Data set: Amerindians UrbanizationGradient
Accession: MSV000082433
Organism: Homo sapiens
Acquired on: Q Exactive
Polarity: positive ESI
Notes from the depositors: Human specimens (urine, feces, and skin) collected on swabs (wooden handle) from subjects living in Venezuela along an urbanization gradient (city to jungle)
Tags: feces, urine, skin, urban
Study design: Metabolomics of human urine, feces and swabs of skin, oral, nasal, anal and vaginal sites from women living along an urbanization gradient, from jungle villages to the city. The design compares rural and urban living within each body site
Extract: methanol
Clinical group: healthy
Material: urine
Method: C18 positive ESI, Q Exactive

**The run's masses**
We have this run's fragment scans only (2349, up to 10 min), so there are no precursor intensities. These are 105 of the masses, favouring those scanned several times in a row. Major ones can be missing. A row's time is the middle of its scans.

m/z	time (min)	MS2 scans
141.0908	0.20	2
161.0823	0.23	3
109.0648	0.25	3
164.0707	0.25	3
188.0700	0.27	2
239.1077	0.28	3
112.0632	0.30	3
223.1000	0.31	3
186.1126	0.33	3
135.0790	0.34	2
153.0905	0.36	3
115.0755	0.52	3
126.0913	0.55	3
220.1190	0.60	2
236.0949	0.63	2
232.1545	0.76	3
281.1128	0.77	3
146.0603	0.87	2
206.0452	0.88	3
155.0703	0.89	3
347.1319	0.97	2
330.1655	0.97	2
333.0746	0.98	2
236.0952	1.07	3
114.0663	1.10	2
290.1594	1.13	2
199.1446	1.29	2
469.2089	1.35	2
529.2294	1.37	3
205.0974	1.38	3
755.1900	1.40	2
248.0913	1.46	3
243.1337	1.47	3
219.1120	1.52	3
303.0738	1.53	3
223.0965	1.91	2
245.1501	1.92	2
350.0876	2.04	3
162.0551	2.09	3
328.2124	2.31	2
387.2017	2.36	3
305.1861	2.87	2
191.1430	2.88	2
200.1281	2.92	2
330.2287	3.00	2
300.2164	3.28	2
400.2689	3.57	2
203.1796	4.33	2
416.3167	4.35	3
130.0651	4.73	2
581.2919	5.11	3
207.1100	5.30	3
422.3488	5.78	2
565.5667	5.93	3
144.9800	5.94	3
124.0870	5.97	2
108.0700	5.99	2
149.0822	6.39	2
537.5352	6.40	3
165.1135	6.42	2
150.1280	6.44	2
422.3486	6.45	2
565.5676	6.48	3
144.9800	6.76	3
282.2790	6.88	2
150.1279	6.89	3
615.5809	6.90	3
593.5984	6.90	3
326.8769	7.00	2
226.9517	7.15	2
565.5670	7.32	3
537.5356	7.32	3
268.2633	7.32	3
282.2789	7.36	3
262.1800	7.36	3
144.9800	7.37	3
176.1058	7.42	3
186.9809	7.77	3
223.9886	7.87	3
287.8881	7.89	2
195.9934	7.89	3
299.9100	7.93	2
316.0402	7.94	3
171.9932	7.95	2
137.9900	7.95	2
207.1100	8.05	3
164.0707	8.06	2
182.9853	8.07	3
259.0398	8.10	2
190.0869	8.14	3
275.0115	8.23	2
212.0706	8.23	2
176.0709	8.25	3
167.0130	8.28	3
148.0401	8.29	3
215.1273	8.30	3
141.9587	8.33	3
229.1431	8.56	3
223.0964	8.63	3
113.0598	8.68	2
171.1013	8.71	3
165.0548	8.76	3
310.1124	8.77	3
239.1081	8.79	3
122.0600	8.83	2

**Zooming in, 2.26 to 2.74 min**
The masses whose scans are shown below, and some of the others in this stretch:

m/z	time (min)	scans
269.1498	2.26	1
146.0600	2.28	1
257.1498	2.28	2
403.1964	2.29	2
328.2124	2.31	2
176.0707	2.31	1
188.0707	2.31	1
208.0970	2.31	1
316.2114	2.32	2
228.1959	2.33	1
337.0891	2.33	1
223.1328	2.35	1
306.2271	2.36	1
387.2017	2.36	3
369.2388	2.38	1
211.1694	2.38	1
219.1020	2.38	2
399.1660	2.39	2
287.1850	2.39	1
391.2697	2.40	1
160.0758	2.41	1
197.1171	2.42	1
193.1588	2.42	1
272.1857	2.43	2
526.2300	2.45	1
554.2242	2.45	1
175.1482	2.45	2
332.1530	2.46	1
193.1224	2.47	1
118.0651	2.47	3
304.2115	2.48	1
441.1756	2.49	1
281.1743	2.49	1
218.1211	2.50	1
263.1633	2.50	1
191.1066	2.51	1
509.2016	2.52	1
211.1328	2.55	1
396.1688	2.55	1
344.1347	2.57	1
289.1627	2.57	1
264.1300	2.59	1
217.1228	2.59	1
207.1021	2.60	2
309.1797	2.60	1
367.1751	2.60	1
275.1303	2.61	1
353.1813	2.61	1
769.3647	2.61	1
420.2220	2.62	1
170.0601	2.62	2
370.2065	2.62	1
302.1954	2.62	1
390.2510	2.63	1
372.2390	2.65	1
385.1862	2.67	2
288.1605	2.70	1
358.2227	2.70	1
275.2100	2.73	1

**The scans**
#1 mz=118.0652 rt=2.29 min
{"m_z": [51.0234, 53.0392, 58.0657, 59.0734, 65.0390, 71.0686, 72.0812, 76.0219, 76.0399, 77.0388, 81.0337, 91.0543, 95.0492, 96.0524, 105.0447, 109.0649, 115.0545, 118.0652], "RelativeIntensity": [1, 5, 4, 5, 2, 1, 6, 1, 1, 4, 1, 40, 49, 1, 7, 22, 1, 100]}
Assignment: The ion is C8H8N+.

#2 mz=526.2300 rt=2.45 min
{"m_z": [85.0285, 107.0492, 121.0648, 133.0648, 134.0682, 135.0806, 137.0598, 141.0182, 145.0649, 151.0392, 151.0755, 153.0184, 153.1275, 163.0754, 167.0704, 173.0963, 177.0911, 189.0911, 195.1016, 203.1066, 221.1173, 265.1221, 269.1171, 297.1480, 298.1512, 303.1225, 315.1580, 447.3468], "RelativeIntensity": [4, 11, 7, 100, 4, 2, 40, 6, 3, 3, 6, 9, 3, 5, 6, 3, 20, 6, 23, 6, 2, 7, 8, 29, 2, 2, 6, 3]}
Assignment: Tentative composition C25H36NO11+.
Fragment ions: m/z 85.0285 C4H5O2+ | m/z 107.0492 C7H7O+ | m/z 121.0648 C8H9O+ | m/z 133.0648 C9H9O+ | m/z 137.0598 C8H9O2+ | m/z 141.0182 C6H5O4+ | m/z 151.0755 C9H11O2+ | m/z 153.0184 C7H5O4+ | m/z 163.0754 C10H11O2+ | m/z 167.0704 C9H11O3+ | m/z 177.0911 C11H13O2+ | m/z 189.0911 C12H13O2+ | m/z 195.1016 C11H15O3+ | m/z 203.1066 C13H15O2+ | m/z 265.1221 C18H17O2+ | m/z 269.1171 C17H17O3+ | m/z 297.1480 C19H21O3+ | m/z 315.1580 C19H23O4+

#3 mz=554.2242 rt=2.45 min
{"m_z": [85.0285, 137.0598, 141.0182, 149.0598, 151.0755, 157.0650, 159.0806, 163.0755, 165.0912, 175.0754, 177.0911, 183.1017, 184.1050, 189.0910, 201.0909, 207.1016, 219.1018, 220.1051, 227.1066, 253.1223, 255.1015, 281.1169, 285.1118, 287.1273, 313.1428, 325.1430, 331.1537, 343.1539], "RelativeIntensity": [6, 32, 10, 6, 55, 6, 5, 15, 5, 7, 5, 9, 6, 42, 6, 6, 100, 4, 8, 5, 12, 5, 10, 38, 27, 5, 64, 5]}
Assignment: Likely formula C26H32O12 ([M+NH4]+, ion C26H36NO12+). Class: 2-arylbenzofuran flavonoids.
Fragment ions: m/z 85.0285 C4H5O2+ | m/z 137.0598 C8H9O2+ | m/z 141.0182 C6H5O4+ | m/z 149.0598 C9H9O2+ | m/z 151.0755 C9H11O2+ | m/z 157.0650 C11H9O+ | m/z 159.0806 C11H11O+ | m/z 163.0755 C10H11O2+ | m/z 165.0912 C10H13O2+ | m/z 175.0754 C11H11O2+ | m/z 177.0911 C11H13O2+ | m/z 183.1017 C10H15O3+ | m/z 189.0910 C12H13O2+ | m/z 201.0909 C13H13O2+ | m/z 207.1016 C12H15O3+ | m/z 219.1018 C13H15O3+ | m/z 227.1066 C15H15O2+ | m/z 253.1223 C17H17O2+ | m/z 255.1015 C16H15O3+ | m/z 281.1169 C18H17O3+ | m/z 285.1118 C17H17O4+ | m/z 287.1273 C17H19O4+ | m/z 313.1428 C19H21O4+ | m/z 325.1430 C20H21O4+ | m/z 331.1537 C19H23O5+ | m/z 343.1539 C20H23O5+

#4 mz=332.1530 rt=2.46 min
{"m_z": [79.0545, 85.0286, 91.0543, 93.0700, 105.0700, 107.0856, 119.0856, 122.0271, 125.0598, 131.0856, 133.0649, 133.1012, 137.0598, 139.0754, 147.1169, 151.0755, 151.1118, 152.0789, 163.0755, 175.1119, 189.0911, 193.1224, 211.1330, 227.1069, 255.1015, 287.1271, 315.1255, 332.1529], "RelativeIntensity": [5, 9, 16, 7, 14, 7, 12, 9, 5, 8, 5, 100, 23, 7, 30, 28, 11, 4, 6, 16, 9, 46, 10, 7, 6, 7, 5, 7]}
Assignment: The ion is C15H26NO5S+.
Fragment ions: m/z 79.0545 C6H7+ | m/z 85.0286 C4H5O2+ | m/z 91.0543 C7H7+ | m/z 93.0700 C7H9+ | m/z 105.0700 C8H9+ | m/z 107.0856 C8H11+ | m/z 119.0856 C9H11+ | m/z 122.0271 C3H8NO2S+ | m/z 125.0598 C7H9O2+ | m/z 131.0856 C10H11+ | m/z 133.0649 C9H9O+ | m/z 133.1012 C10H13+ | m/z 137.0598 C8H9O2+ | m/z 139.0754 C8H11O2+ | m/z 147.1169 C11H15+ | m/z 151.0755 C9H11O2+ | m/z 151.1118 C10H15O+ | m/z 163.0755 C10H11O2+ | m/z 175.1119 C12H15O+ | m/z 189.0911 C12H13O2+ | m/z 193.1224 C12H17O2+ | m/z 211.1330 C12H19O3+ | m/z 227.1069 C15H15O2+ | m/z 315.1255 C15H23O5S+ (NH3 lost) | m/z 332.1529 C15H26NO5S+ precursor

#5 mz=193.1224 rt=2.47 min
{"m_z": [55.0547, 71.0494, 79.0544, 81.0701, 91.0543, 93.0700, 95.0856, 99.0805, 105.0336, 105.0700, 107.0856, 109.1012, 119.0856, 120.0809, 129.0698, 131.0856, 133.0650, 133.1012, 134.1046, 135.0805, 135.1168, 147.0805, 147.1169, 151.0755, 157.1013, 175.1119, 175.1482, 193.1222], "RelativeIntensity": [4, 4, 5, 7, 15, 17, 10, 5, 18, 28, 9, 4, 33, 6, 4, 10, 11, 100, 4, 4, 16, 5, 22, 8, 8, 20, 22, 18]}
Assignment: The ion is C12H17O2+.
Fragment ions: m/z 71.0494 C4H7O+ | m/z 79.0544 C6H7+ | m/z 81.0701 C6H9+ | m/z 91.0543 C7H7+ | m/z 93.0700 C7H9+ | m/z 95.0856 C7H11+ (C5H6O2 lost) | m/z 99.0805 C6H11O+ (C6H6O lost) | m/z 105.0336 C7H5O+ (C5H12O lost) | m/z 105.0700 C8H9+ (C4H8O2 lost) | m/z 107.0856 C8H11+ (C4H6O2 lost) | m/z 119.0856 C9H11+ (C3H6O2 lost) | m/z 131.0856 C10H11+ (C2H6O2 lost) | m/z 133.0650 C9H9O+ (C3H8O lost) | m/z 133.1012 C10H13+ (C2H4O2 lost) | m/z 135.1168 C10H15+ (C2H2O2 lost) | m/z 147.0805 C10H11O+ (C2H6O lost) | m/z 147.1169 C11H15+ (CH2O2 lost) | m/z 151.0755 C9H11O2+ (C3H6 lost) | m/z 157.1013 C12H13+ (2 H2O lost) | m/z 175.1119 C12H15O+ (H2O lost) | m/z 193.1222 C12H17O2+ precursor

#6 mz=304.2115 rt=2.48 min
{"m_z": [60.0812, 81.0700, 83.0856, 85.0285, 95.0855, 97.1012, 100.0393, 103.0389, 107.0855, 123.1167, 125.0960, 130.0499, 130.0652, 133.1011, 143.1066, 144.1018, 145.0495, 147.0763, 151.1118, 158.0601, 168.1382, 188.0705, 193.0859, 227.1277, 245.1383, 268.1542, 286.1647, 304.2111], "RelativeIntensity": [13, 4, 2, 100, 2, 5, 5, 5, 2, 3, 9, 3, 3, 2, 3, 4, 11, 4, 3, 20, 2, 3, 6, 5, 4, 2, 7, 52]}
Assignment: Lipid: CAR 8:0;O (C15H29NO5, [M+H]+).
Fragment ions: m/z 60.0812 C3H10N+ | m/z 85.0285 C4H5O2+ | m/z 97.1012 C7H13+ | m/z 100.0393 C4H6NO2+ | m/z 103.0389 C4H7O3+ | m/z 125.0960 C8H13O+ | m/z 145.0495 C6H9O4+ | m/z 227.1277 C12H19O4+ | m/z 245.1383 C12H21O5+ (C3H9N lost) | m/z 304.2111 C15H30NO5+ precursor

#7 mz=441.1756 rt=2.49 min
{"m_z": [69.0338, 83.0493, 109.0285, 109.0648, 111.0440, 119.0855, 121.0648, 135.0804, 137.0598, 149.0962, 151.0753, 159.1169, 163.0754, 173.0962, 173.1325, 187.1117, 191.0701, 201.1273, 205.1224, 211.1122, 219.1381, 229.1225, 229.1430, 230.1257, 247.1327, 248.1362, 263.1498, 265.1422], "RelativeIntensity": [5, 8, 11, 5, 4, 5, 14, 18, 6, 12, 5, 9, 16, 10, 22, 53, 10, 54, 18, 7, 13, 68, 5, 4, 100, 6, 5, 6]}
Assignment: Likely formula C21H28O10 ([M+H]+, ion C21H29O10+).
Fragment ions: m/z 69.0338 C4H5O+ | m/z 83.0493 C5H7O+ | m/z 109.0285 C6H5O2+ | m/z 109.0648 C7H9O+ | m/z 111.0440 C6H7O2+ | m/z 119.0855 C9H11+ | m/z 121.0648 C8H9O+ | m/z 135.0804 C9H11O+ | m/z 137.0598 C8H9O2+ | m/z 149.0962 C10H13O+ | m/z 151.0753 C9H11O2+ | m/z 159.1169 C12H15+ | m/z 163.0754 C10H11O2+ | m/z 173.0962 C12H13O+ | m/z 173.1325 C13H17+ | m/z 187.1117 C13H15O+ | m/z 191.0701 C11H11O3+ | m/z 201.1273 C14H17O+ | m/z 205.1224 C13H17O2+ | m/z 211.1122 C15H15O+ | m/z 219.1381 C14H19O2+ | m/z 229.1225 C15H17O2+ | m/z 229.1430 C12H21O4+ | m/z 247.1327 C15H19O3+ | m/z 263.1498 C12H23O6+

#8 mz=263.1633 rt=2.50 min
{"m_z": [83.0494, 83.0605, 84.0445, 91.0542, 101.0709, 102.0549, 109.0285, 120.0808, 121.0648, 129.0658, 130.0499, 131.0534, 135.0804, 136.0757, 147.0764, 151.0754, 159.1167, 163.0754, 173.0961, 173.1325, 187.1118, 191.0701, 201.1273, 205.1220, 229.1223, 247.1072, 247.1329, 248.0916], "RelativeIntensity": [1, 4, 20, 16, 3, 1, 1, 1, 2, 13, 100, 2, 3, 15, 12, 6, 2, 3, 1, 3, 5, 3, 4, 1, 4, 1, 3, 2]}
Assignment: Low-mass fragments fit 91.0542 C7H7+, 84.0445 C4H6NO+. Often a marker: 91.0542 (benzyl or tropylium), 84.0445 (glutamate or glutamine fragment); isomers are possible.

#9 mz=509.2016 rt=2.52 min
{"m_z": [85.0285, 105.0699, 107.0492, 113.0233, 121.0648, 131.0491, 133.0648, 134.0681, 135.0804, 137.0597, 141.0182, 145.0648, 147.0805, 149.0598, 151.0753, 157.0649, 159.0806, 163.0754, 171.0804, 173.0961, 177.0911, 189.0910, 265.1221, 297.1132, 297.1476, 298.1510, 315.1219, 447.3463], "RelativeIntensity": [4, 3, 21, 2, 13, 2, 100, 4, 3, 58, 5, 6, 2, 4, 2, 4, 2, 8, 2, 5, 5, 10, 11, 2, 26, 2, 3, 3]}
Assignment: Likely formula C25H32O11 ([M+H]+, ion C25H33O11+).
Fragment ions: m/z 85.0285 C4H5O2+ | m/z 107.0492 C7H7O+ | m/z 121.0648 C8H9O+ | m/z 133.0648 C9H9O+ | m/z 137.0597 C8H9O2+ | m/z 141.0182 C6H5O4+ | m/z 145.0648 C10H9O+ | m/z 163.0754 C10H11O2+ | m/z 173.0961 C12H13O+ | m/z 177.0911 C11H13O2+ | m/z 189.0910 C12H13O2+ | m/z 265.1221 C18H17O2+ | m/z 297.1476 C19H21O3+

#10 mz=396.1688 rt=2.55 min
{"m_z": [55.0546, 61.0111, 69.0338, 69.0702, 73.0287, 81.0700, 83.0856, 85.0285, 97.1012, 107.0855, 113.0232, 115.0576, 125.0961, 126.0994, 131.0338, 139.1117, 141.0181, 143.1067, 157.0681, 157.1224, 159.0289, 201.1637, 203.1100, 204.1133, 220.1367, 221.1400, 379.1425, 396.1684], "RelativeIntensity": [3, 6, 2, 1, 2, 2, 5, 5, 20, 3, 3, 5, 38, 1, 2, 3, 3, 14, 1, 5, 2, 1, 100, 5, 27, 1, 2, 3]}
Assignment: Tentative composition C16H30NO8S+.
Fragment ions: m/z 61.0111 C2H5S+ | m/z 83.0856 C6H11+ | m/z 85.0285 C4H5O2+ | m/z 97.1012 C7H13+ | m/z 115.0576 C6H11S+ | m/z 125.0961 C8H13O+ | m/z 143.1067 C8H15O2+ | m/z 157.1224 C9H17O2+ | m/z 203.1100 C10H19O2S+ | m/z 220.1367 C10H22NO2S+ | m/z 396.1684 C16H30NO8S+ precursor

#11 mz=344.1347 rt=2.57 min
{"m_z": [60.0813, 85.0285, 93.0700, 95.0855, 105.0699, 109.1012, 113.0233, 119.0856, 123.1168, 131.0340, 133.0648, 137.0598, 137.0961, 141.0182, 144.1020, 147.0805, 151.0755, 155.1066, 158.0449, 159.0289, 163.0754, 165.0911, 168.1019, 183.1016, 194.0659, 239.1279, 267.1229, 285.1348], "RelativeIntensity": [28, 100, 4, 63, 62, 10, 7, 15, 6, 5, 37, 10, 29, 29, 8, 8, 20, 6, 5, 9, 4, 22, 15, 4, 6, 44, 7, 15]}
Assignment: The ion is C15H22NO8+. Class: Organooxygen compounds.
Fragment ions: m/z 85.0285 C4H5O2+ | m/z 95.0855 C7H11+ | m/z 105.0699 C8H9+ | m/z 109.1012 C8H13+ | m/z 113.0233 C5H5O3+ | m/z 119.0856 C9H11+ | m/z 123.1168 C9H15+ | m/z 131.0340 C5H7O4+ | m/z 133.0648 C9H9O+ | m/z 137.0598 C8H9O2+ | m/z 137.0961 C9H13O+ | m/z 141.0182 C6H5O4+ | m/z 147.0805 C10H11O+ | m/z 151.0755 C9H11O2+ | m/z 155.1066 C9H15O2+ | m/z 158.0449 C6H8NO4+ | m/z 159.0289 C6H7O5+ | m/z 163.0754 C10H11O2+ | m/z 165.0911 C10H13O2+ | m/z 168.1019 C9H14NO2+ | m/z 194.0659 C6H12NO6+ | m/z 239.1279 C13H19O4+ | m/z 267.1229 C14H19O5+ (CH3NO3 lost) | m/z 285.1348 C14H21O6+ (CHNO2 lost)

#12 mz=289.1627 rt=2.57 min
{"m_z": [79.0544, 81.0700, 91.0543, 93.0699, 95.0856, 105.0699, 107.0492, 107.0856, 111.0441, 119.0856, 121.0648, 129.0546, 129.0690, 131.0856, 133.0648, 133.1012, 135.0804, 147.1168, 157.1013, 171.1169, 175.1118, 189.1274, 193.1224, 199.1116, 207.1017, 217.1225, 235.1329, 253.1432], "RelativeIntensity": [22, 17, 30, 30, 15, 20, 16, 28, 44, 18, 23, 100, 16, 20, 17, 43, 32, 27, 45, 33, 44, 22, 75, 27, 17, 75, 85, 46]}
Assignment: Likely formula C14H24O6 ([M+H]+, ion C14H25O6+).
Fragment ions: m/z 79.0544 C6H7+ | m/z 81.0700 C6H9+ | m/z 91.0543 C7H7+ | m/z 93.0699 C7H9+ | m/z 95.0856 C7H11+ | m/z 105.0699 C8H9+ | m/z 107.0492 C7H7O+ | m/z 107.0856 C8H11+ | m/z 111.0441 C6H7O2+ | m/z 119.0856 C9H11+ | m/z 121.0648 C8H9O+ | m/z 129.0546 C6H9O3+ | m/z 129.0690 C10H9+ | m/z 131.0856 C10H11+ | m/z 133.0648 C9H9O+ | m/z 133.1012 C10H13+ | m/z 135.0804 C9H11O+ | m/z 147.1168 C11H15+ | m/z 157.1013 C12H13+ | m/z 171.1169 C13H15+ | m/z 175.1118 C12H15O+ | m/z 189.1274 C13H17O+ | m/z 193.1224 C12H17O2+ | m/z 199.1116 C14H15O+ | m/z 207.1017 C12H15O3+ | m/z 217.1225 C14H17O2+ | m/z 235.1329 C14H19O3+ (3 H2O lost) | m/z 253.1432 C14H21O4+ (2 H2O lost)

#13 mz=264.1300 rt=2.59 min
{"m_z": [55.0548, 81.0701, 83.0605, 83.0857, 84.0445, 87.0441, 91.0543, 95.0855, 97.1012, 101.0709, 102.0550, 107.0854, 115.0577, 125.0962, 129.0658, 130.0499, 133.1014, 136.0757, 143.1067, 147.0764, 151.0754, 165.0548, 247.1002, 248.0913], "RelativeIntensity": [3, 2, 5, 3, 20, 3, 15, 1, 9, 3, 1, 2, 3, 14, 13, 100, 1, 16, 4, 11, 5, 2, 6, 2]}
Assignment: Low-mass fragments fit 147.0764 C5H11N2O3+, 136.0757 C8H10NO+, 130.0499 C5H8NO3+, 129.0658 C5H9N2O2+, 125.0962 C8H13O+, 97.1012 C7H13+, 91.0543 C7H7+, 84.0445 C4H6NO+. Often a marker: 136.0757 (tyrosine immonium), 84.0445 (glutamate or glutamine fragment); isomers are possible.

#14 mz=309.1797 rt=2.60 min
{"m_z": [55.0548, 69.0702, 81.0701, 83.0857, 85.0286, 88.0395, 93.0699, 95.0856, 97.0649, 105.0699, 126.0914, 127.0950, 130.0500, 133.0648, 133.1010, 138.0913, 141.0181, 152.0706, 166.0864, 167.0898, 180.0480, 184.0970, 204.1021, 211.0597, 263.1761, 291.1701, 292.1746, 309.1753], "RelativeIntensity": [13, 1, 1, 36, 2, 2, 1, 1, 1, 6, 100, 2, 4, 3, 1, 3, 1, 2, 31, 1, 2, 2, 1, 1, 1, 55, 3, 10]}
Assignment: Tentative composition C16H25N2O4+. A better scan would help confirm this.
Fragment ions: m/z 55.0548 C4H7+ | m/z 83.0857 C6H11+ | m/z 105.0699 C8H9+ | m/z 126.0914 C7H12NO+ | m/z 166.0864 C9H12NO2+ | m/z 291.1701 C16H23N2O3+ (H2O lost)

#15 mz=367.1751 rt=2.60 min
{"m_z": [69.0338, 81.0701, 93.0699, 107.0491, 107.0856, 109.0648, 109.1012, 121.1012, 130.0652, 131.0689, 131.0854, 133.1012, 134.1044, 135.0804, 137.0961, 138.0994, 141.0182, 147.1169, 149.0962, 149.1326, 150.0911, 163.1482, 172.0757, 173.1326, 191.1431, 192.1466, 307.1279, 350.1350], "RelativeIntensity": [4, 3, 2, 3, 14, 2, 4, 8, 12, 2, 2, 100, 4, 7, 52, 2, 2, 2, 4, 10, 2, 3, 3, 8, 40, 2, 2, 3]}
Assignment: The ion is C19H27O7+. Another ion of the same compound would help confirm this.
Fragment ions: m/z 107.0856 C8H11+ | m/z 109.1012 C8H13+ | m/z 121.1012 C9H13+ | m/z 133.1012 C10H13+ | m/z 135.0804 C9H11O+ | m/z 137.0961 C9H13O+ | m/z 149.1326 C11H17+ | m/z 173.1326 C13H17+ | m/z 191.1431 C13H19O+

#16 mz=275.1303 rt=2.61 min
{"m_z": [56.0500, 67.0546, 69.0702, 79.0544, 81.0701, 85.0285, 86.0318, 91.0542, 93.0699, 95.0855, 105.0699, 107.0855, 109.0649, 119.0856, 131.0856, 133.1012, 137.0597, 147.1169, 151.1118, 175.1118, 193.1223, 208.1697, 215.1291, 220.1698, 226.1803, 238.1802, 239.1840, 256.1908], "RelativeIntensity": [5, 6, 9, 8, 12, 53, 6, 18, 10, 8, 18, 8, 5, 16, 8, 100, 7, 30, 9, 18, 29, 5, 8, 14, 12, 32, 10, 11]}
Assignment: [M+H]+ of C16H19ClN2; best candidate, uncertain: chlorpheniramine, CN(C)CCC(c1ccc(Cl)cc1)c1ccccn1. A better scan would help confirm this.
Fragment ions: m/z 56.0500 C3H6N+ | m/z 67.0546 C5H7+ | m/z 69.0702 C5H9+ | m/z 79.0544 C6H7+ | m/z 81.0701 C6H9+ | m/z 91.0542 C7H7+ | m/z 93.0699 C7H9+ | m/z 95.0855 C7H11+ | m/z 105.0699 C8H9+ | m/z 107.0855 C8H11+ | m/z 119.0856 C9H11+ | m/z 131.0856 C10H11+ | m/z 133.1012 C10H13+ | m/z 147.1169 C11H15+
Candidates for C16H19ClN2 [M+H]+, with the chance of each: 51% chlorpheniramine, CN(C)CCC(c1ccc(Cl)cc1)c1ccccn1 | 3% CN(C)CCC(c1cccc(Cl)c1)c1ccccn1 | 46% not listed

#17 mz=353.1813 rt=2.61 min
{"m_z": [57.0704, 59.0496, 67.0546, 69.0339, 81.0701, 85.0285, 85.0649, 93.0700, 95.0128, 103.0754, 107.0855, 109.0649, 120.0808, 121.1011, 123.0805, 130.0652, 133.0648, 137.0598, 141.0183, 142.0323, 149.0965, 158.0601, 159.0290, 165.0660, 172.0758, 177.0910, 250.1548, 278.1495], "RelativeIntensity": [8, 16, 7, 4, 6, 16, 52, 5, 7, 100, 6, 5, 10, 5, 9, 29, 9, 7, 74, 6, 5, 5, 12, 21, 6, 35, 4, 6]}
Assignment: Low-mass fragments fit 130.0652 C9H8N+, 123.0805 C8H11O+, 120.0808 C8H10N+, 107.0855 C8H11+, 103.0754 C5H11O2+, 95.0128 C5H3O2+, 85.0649 C5H9O+, 85.0285 C4H5O2+, 81.0701 C6H9+, 67.0546 C5H7+, 59.0496 C3H7O+, 57.0704 C4H9+. Often a marker: 130.0652 (indole methylene); isomers are possible. Formula candidates: C16H25N4O5+, score 0.32.

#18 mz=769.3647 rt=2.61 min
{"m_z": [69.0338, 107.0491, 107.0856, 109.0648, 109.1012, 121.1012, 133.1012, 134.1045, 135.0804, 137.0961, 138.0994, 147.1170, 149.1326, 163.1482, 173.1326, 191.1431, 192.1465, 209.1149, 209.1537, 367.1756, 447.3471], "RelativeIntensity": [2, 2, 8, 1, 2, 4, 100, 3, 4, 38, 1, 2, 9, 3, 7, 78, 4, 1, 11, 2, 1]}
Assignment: Likely formula C19H28O8 ([2M+H]+, ion C38H57O16+). Another ion of the same compound would help confirm this.
Fragment ions: m/z 107.0856 C8H11+ | m/z 121.1012 C9H13+ | m/z 133.1012 C10H13+ | m/z 137.0961 C9H13O+ | m/z 149.1326 C11H17+ | m/z 173.1326 C13H17+ | m/z 191.1431 C13H19O+ | m/z 209.1537 C13H21O2+

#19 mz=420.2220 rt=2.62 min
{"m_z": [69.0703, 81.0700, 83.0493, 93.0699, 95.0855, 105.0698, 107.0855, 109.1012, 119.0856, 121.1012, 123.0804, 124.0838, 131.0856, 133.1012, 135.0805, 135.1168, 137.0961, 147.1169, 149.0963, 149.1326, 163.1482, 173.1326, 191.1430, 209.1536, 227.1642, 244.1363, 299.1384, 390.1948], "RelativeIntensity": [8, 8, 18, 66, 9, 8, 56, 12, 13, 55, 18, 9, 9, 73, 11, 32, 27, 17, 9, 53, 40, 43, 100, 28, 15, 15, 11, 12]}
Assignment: Likely formula C19H30O9 ([M+NH4]+, ion C19H34NO9+).
Fragment ions: m/z 69.0703 C5H9+ | m/z 81.0700 C6H9+ | m/z 83.0493 C5H7O+ | m/z 93.0699 C7H9+ | m/z 95.0855 C7H11+ | m/z 105.0698 C8H9+ | m/z 107.0855 C8H11+ | m/z 109.1012 C8H13+ | m/z 119.0856 C9H11+ | m/z 121.1012 C9H13+ | m/z 123.0804 C8H11O+ | m/z 131.0856 C10H11+ | m/z 133.1012 C10H13+ | m/z 135.0805 C9H11O+ | m/z 135.1168 C10H15+ | m/z 137.0961 C9H13O+ | m/z 147.1169 C11H15+ | m/z 149.0963 C10H13O+ | m/z 149.1326 C11H17+ | m/z 163.1482 C12H19+ | m/z 173.1326 C13H17+ | m/z 191.1430 C13H19O+ | m/z 209.1536 C13H21O2+ | m/z 227.1642 C13H23O3+

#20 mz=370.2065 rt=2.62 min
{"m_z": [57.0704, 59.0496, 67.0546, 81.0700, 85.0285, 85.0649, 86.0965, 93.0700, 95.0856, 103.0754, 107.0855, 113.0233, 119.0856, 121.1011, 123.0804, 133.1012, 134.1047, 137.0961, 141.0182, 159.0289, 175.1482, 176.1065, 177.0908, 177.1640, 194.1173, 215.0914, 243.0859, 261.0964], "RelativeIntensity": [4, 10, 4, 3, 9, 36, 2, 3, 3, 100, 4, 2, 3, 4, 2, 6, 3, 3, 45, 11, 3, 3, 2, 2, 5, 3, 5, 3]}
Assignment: Low-mass fragments fit 133.1012 C10H13+, 103.0754 C5H11O2+, 85.0649 C5H9O+, 85.0285 C4H5O2+, 59.0496 C3H7O+.

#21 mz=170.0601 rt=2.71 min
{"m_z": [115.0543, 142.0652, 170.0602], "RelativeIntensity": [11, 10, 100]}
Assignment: The ion is C11H8NO+. May be an in-source fragment.
Fragment ions: m/z 115.0543 C9H7+ (C2HNO lost) | m/z 142.0652 C10H8N+ (CO lost) | m/z 170.0602 C11H8NO+ precursor

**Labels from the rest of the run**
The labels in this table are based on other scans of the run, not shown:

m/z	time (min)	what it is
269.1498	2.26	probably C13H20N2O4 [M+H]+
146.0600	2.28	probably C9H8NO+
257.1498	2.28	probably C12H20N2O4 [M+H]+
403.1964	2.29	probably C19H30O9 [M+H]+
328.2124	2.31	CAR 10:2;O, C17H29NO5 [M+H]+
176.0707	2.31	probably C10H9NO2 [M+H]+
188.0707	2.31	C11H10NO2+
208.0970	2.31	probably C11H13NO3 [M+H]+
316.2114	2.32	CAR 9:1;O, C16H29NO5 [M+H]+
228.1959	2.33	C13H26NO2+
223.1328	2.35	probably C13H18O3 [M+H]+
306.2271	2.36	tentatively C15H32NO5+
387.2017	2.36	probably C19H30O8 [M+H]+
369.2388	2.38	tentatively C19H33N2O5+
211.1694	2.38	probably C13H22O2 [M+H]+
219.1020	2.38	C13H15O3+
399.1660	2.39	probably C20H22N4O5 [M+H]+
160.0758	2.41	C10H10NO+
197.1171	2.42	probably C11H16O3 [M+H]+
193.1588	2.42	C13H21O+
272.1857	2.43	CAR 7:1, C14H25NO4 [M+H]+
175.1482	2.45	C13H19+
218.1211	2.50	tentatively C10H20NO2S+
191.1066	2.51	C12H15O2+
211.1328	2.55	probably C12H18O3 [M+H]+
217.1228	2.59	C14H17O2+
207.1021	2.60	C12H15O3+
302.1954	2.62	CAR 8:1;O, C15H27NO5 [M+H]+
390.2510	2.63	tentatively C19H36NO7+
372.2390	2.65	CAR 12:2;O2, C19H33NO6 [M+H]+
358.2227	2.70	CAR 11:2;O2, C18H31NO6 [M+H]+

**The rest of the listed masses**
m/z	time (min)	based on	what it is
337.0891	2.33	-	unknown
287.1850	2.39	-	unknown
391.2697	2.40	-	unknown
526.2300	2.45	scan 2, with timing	probably [M+NH4]+ of the molecule that gives 509.2016 (C25H32O11)
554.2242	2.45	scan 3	probably C26H32O12 [M+NH4]+
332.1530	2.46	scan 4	C15H26NO5S+
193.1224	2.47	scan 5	C12H17O2+
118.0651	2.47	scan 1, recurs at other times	probably C8H8N+ (perhaps background, or a peak's tail)
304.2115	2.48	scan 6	CAR 8:0;O, C15H29NO5 [M+H]+
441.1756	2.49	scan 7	probably C21H28O10 [M+H]+
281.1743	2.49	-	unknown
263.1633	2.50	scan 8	unknown
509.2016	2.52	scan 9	probably C25H32O11 [M+H]+
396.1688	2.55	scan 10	tentatively C16H30NO8S+
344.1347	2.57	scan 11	C15H22NO8+
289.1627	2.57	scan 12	probably C14H24O6 [M+H]+
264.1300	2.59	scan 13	unknown
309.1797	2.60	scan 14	tentatively C16H25N2O4+
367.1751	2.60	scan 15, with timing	probably [M+H-2H2O]+ of the molecule that gives 420.2220 (C19H30O9)
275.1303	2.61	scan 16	tentatively chlorpheniramine, C16H19ClN2 [M+H]+
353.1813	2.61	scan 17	unknown
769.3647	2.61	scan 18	probably C19H28O8 [2M+H]+
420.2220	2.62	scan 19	probably C19H30O9 [M+NH4]+
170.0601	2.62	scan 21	C11H8NO+
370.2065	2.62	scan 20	unknown
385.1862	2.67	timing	probably [M+H-H2O]+ of the molecule that gives 420.2220 (C19H30O9)
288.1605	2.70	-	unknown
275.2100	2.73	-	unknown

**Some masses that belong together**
- At 2.52 min, 2 masses probably come from one molecule, C25H32O11: 509.2016 [M+H]+ and 526.2300 [M+NH4]+.
- At 2.62 min, 3 masses probably come from one molecule, C19H30O9: 420.2220 [M+NH4]+, 385.1862 [M+H-H2O]+ and 367.1751 [M+H-2H2O]+.